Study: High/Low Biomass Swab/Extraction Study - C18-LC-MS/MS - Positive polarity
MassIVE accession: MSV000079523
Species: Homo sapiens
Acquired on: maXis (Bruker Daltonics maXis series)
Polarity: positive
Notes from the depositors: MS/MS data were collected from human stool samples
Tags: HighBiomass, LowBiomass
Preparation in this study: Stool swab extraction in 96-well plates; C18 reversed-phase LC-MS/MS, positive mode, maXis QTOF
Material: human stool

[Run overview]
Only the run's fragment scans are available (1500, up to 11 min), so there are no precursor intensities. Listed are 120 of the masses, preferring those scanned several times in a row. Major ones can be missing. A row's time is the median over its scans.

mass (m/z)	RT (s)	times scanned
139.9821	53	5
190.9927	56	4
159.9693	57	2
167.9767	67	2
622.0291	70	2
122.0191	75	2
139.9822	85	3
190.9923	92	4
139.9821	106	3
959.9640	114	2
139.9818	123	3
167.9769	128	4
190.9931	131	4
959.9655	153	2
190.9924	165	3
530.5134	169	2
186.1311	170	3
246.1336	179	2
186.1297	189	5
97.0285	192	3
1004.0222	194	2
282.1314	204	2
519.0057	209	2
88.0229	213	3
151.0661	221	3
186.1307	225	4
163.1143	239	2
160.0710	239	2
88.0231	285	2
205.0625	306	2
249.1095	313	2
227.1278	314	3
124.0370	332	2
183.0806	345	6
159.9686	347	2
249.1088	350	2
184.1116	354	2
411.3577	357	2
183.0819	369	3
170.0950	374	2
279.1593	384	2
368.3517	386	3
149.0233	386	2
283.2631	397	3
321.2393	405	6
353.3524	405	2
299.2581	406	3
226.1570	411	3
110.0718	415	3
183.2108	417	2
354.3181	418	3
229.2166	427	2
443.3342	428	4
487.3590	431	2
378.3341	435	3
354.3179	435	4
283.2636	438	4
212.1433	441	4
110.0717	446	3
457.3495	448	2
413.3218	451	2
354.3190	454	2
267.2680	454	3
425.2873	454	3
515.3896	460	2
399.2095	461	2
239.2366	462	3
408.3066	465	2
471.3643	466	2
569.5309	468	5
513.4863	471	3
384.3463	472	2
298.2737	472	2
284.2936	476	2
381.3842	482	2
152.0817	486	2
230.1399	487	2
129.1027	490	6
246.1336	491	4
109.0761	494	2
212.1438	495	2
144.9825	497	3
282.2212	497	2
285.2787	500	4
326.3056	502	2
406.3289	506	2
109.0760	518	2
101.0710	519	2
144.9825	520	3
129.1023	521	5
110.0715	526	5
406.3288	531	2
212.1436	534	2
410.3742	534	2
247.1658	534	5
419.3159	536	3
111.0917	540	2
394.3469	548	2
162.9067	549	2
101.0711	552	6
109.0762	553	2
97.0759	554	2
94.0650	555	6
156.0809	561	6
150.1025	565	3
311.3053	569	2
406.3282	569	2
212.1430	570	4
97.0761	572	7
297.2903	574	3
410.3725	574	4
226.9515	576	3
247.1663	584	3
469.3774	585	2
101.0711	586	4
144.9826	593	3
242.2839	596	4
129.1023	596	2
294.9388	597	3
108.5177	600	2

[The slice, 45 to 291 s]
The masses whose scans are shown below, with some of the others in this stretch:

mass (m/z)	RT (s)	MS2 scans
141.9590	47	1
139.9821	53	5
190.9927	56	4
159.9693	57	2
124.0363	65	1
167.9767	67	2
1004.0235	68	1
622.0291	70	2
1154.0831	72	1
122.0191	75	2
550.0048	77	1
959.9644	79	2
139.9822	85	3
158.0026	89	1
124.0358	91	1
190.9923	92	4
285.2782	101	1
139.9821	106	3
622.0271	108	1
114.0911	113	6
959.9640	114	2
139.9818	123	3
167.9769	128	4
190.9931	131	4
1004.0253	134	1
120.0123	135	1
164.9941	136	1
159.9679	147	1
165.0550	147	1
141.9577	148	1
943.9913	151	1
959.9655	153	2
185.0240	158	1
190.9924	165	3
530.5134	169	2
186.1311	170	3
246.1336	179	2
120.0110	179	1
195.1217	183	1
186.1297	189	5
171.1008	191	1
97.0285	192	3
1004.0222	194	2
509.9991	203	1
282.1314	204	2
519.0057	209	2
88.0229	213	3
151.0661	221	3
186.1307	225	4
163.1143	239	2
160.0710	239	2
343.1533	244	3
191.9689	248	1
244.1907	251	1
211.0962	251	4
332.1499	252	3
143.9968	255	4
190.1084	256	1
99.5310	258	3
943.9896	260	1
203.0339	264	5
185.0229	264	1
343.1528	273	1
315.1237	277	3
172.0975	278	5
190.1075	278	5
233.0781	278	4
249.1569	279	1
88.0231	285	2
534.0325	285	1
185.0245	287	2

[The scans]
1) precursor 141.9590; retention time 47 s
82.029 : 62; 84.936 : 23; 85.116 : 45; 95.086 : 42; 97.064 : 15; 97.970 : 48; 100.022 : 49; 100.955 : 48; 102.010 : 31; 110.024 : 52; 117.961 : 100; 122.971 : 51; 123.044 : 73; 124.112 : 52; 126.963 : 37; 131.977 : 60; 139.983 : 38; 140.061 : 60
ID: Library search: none. Formula: undetermined. Neutral losses: CO2 to 97.970.

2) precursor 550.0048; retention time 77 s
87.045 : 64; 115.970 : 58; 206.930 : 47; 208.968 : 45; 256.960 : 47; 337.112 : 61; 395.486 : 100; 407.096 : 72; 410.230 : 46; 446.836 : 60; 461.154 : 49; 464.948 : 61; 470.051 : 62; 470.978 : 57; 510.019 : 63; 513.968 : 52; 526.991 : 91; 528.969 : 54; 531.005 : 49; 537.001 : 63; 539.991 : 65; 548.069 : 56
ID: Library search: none. Formula: undetermined. Neutral losses: SO3 to 470.051. Low-mass fragments fit 87.045 C4H7O2+.

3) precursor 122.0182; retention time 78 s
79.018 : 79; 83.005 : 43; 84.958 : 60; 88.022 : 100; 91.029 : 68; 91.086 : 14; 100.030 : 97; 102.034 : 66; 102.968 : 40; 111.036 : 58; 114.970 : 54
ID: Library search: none. Formula: undetermined.

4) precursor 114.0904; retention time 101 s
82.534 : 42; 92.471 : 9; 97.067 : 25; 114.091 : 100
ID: Ion formula C6H12NO+; adduct and structure open. This scan alone may not settle the call.

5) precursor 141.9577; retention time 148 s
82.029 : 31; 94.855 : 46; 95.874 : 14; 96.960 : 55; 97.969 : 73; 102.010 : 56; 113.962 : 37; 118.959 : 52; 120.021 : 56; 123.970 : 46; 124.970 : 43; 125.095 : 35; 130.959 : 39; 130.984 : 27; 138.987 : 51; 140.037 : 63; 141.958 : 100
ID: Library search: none. Formula: undetermined. Neutral losses: CO to 113.962, CO2 to 97.969.

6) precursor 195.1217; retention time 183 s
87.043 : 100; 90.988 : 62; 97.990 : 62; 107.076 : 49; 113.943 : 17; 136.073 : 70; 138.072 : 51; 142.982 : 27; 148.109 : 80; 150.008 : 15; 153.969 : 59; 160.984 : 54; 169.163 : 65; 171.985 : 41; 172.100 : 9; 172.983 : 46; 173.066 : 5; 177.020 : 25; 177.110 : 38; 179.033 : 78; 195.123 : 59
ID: Best ion formula, uncertain: C8H19O5+. Possibly formed in the source. Much of the strong signal is not assigned to this ion.

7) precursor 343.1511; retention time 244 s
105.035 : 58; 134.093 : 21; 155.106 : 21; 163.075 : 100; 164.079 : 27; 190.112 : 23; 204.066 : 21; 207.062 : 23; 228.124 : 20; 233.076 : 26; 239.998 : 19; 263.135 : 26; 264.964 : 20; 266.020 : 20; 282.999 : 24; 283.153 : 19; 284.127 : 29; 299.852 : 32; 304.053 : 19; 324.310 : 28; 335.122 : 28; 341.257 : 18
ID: Ion formula C20H23O5+; adduct and structure open. This scan alone may not settle the call. Much of the strong signal is not assigned to this ion.

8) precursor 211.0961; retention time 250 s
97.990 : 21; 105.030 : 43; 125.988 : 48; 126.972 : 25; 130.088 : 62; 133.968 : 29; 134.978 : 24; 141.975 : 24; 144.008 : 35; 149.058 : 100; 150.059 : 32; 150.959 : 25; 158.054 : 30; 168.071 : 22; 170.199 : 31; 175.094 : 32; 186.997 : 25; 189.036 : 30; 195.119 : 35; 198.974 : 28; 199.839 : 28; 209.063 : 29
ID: Best ion formula, uncertain: C11H15O4+. This scan alone may not settle the call. Much of the strong signal is not assigned to this ion.

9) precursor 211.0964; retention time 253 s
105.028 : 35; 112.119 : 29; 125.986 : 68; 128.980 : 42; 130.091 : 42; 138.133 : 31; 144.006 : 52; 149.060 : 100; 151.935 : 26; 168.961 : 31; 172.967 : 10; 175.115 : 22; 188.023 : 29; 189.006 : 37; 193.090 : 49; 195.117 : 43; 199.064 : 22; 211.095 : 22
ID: Best ion formula, uncertain: C11H15O4+. This scan alone may not settle the call. Much of the strong signal is not assigned to this ion.

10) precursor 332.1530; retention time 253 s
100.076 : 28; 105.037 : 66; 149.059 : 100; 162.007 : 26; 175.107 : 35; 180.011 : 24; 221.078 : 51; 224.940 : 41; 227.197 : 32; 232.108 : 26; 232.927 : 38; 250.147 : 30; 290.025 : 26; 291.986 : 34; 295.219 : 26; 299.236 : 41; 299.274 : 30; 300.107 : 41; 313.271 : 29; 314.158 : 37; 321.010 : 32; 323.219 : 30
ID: Best ion formula, uncertain: C18H22NO5+. This scan alone may not settle the call. Much of the strong signal is not assigned to this ion.

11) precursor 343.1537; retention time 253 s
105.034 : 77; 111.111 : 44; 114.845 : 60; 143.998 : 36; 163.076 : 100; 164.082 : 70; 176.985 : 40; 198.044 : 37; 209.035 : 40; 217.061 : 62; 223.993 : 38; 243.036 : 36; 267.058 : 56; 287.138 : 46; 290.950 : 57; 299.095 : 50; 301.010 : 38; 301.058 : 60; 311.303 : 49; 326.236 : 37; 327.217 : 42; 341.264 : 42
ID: Best ion formula, uncertain: C20H23O5+. Much of the strong signal is not assigned to this ion.

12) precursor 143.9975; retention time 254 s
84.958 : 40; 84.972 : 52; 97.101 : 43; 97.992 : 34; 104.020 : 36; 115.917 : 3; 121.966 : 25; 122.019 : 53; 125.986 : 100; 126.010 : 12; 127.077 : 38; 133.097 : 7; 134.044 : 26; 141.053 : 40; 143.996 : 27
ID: Reads as inorganic or metal-containing ion. This scan alone may not settle the call. Confidence 0.51.

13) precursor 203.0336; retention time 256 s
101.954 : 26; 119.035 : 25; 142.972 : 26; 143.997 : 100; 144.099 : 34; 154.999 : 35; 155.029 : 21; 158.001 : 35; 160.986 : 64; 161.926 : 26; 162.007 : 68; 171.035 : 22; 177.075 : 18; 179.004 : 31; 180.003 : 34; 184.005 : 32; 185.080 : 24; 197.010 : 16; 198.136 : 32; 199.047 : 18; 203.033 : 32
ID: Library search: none. Formula: undetermined. Neutral losses: C3H6 to 160.986, CH4S to 155.029.

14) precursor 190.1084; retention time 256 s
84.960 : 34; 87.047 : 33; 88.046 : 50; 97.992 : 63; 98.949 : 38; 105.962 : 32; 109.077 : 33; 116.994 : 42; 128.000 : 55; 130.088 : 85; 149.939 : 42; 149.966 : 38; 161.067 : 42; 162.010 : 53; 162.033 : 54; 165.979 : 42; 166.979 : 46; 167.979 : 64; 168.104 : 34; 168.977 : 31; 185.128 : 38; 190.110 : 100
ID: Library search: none. Formula: undetermined. Neutral losses: C2H4O2 to 130.088. Low-mass fragments fit 130.088 C6H12NO2+, 109.077 C6H9N2+.

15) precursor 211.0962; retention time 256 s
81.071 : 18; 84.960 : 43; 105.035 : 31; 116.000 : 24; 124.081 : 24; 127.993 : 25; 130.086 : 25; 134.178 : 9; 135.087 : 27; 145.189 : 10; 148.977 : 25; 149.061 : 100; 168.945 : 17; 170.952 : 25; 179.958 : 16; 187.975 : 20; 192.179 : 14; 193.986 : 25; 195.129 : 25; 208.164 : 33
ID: Best ion formula, uncertain: C11H15O4+. This scan alone may not settle the call. Much of the strong signal is not assigned to this ion.

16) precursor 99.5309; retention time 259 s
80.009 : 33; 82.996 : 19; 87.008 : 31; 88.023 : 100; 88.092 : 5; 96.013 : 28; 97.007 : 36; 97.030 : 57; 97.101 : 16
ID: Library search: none. Formula: undetermined.

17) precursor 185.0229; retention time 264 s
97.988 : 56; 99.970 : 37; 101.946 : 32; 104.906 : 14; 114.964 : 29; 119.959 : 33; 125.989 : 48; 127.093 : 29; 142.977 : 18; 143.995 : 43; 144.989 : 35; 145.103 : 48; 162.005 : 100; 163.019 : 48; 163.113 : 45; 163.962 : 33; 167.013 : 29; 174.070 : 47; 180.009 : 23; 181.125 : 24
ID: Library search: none. Formula: undetermined. Neutral losses: H2O to 167.013, C3H6 to 142.977.

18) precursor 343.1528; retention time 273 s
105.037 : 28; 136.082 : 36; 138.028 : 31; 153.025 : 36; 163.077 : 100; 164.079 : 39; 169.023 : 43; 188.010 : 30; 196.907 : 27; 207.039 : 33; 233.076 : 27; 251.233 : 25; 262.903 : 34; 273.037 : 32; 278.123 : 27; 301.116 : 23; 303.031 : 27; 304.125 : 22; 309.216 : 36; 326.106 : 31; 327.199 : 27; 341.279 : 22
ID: Ion formula C20H23O5+; adduct and structure open. This scan alone may not settle the call. Much of the strong signal is not assigned to this ion.

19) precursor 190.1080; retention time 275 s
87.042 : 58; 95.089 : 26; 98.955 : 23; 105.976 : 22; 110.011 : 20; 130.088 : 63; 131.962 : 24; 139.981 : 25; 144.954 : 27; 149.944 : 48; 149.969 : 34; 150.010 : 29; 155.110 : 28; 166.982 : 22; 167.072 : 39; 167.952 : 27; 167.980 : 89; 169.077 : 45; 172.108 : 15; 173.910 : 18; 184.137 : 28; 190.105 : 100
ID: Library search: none. Formula: undetermined. Neutral losses: C2H4O2 to 130.088. Low-mass fragments fit 130.088 C6H12NO2+.

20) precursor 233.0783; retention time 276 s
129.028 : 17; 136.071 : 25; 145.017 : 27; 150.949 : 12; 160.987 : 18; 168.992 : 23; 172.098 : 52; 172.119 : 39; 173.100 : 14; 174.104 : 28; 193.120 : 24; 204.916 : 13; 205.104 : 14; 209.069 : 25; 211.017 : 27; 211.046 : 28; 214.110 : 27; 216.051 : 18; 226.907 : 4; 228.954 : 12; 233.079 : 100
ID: Ion formula C11H14NaO4+; adduct and structure open. This ion alone may not settle the call. Much of the strong signal is not assigned to this ion.

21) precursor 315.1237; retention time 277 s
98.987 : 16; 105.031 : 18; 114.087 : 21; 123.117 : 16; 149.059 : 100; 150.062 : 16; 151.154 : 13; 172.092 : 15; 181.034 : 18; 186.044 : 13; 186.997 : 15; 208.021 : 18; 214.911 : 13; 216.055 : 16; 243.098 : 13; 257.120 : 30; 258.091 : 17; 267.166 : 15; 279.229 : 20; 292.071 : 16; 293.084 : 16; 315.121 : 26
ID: Tentatively Diethylene glycol dibenzoate, O=C(OCCOCCOC(=O)c1ccccc1)c1ccccc1 or a related isomer (C18H18O5, [M+H]+). Much of the strong signal is not assigned to this ion.

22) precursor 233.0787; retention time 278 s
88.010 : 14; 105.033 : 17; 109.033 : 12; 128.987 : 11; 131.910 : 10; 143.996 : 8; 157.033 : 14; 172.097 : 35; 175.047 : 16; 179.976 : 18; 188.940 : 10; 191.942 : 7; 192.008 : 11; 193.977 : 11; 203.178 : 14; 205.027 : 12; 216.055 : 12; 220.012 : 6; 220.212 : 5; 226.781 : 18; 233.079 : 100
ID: Ion formula C11H14NaO4+; adduct and structure open. This ion alone may not settle the call. Much of the strong signal is not assigned to this ion.

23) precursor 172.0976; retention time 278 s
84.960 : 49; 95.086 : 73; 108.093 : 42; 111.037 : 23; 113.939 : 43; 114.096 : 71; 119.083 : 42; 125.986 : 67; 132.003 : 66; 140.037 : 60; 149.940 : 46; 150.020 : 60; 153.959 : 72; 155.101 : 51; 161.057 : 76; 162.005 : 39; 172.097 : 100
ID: Best ion formula, uncertain: C8H14NO3+. This scan alone may not settle the call. Much of the strong signal is not assigned to this ion.

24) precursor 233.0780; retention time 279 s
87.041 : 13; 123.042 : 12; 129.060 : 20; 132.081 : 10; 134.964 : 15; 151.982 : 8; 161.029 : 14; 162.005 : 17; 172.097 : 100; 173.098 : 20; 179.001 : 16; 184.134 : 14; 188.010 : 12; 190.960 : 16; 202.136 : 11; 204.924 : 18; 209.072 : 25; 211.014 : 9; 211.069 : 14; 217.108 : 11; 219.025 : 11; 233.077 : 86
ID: Best ion formula, uncertain: C11H14NaO4+. This ion alone may not settle the call. Much of the strong signal is not assigned to this ion.

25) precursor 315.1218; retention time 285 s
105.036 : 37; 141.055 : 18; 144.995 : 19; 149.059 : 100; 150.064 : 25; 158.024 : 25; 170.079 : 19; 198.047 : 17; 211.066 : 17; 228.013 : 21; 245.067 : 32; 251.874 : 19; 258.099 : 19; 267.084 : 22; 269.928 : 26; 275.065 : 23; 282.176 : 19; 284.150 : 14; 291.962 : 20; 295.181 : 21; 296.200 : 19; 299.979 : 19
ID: [M+H]+ of C18H18O5; best candidate, uncertain: Diethylene glycol dibenzoate, O=C(OCCOCCOC(=O)c1ccccc1)c1ccccc1. Much of the strong signal is not assigned to this ion.

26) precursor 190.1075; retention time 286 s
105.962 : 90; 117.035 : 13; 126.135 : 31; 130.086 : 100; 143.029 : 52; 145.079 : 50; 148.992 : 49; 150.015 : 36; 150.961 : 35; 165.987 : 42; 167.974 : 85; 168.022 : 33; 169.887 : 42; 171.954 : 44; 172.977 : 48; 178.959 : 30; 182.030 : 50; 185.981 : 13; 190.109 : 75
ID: Best ion formula, uncertain: C8H16NO4+. This scan alone may not settle the call. Much of the strong signal is not assigned to this ion.

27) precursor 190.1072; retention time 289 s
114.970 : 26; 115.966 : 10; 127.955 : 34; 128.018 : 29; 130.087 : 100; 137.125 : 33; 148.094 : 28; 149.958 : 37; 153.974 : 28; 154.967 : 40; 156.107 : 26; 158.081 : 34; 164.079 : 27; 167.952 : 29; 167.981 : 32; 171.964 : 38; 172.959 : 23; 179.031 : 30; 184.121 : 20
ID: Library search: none. Formula: undetermined. Neutral losses: CH4O to 158.081, C2H4O2 to 130.087.

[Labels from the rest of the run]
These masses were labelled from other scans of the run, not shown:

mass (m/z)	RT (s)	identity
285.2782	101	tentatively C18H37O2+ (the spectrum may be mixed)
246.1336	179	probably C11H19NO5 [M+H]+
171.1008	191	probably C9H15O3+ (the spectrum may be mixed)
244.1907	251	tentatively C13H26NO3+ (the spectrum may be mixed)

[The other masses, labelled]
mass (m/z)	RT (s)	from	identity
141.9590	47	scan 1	unknown
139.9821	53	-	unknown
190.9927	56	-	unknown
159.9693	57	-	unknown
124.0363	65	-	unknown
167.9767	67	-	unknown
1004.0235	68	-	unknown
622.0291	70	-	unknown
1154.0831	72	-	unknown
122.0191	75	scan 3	unknown
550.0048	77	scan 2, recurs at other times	unknown (perhaps background, or a peak's tail)
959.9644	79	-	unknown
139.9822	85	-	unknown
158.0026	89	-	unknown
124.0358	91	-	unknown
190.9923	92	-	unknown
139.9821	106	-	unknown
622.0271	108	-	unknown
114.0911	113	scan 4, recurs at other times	probably C6H12NO+ (perhaps background, or a peak's tail)
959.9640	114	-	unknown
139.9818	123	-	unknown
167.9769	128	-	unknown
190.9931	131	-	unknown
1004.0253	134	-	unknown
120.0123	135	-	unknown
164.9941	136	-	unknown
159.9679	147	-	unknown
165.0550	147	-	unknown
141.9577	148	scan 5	unknown
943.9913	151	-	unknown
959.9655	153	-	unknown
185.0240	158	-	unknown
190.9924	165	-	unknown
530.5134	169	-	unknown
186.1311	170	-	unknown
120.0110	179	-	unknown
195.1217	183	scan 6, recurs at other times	tentatively C8H19O5+ (the spectrum may be mixed) (perhaps background, or a peak's tail)
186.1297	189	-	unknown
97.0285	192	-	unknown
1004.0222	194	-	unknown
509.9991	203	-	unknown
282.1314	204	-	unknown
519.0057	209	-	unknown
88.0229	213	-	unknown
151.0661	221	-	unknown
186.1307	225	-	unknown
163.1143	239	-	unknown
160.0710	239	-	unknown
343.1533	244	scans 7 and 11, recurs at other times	probably C20H23O5+ (the spectrum may be mixed) (perhaps background, or a peak's tail)
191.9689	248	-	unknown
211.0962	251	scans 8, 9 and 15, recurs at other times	tentatively C11H15O4+ (the spectrum may be mixed) (perhaps background, or a peak's tail)
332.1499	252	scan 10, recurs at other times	tentatively C18H22NO5+ (the spectrum may be mixed) (perhaps background, or a peak's tail)
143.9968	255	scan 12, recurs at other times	probably an inorganic or metal-containing ion (perhaps background, or a peak's tail)
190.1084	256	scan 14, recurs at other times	unknown (perhaps background, or a peak's tail)
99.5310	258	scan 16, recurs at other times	unknown (perhaps background, or a peak's tail)
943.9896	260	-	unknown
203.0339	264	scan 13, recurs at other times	unknown (perhaps background, or a peak's tail)
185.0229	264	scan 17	unknown
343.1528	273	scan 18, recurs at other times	probably C20H23O5+ (the spectrum may be mixed) (perhaps background, or a peak's tail)
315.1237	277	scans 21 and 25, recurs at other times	tentatively Diethylene glycol dibenzoate or an isomer, C18H18O5 [M+H]+ (the spectrum may be mixed), usually a lab contaminant (perhaps background, or a peak's tail)
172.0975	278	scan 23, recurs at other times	tentatively C8H14NO3+ (the spectrum may be mixed) (perhaps background, or a peak's tail)
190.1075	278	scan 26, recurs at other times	tentatively C8H16NO4+ (the spectrum may be mixed) (perhaps background, or a peak's tail)
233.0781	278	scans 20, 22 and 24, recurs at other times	probably C11H14NaO4+ (the spectrum may be mixed) (perhaps background, or a peak's tail)
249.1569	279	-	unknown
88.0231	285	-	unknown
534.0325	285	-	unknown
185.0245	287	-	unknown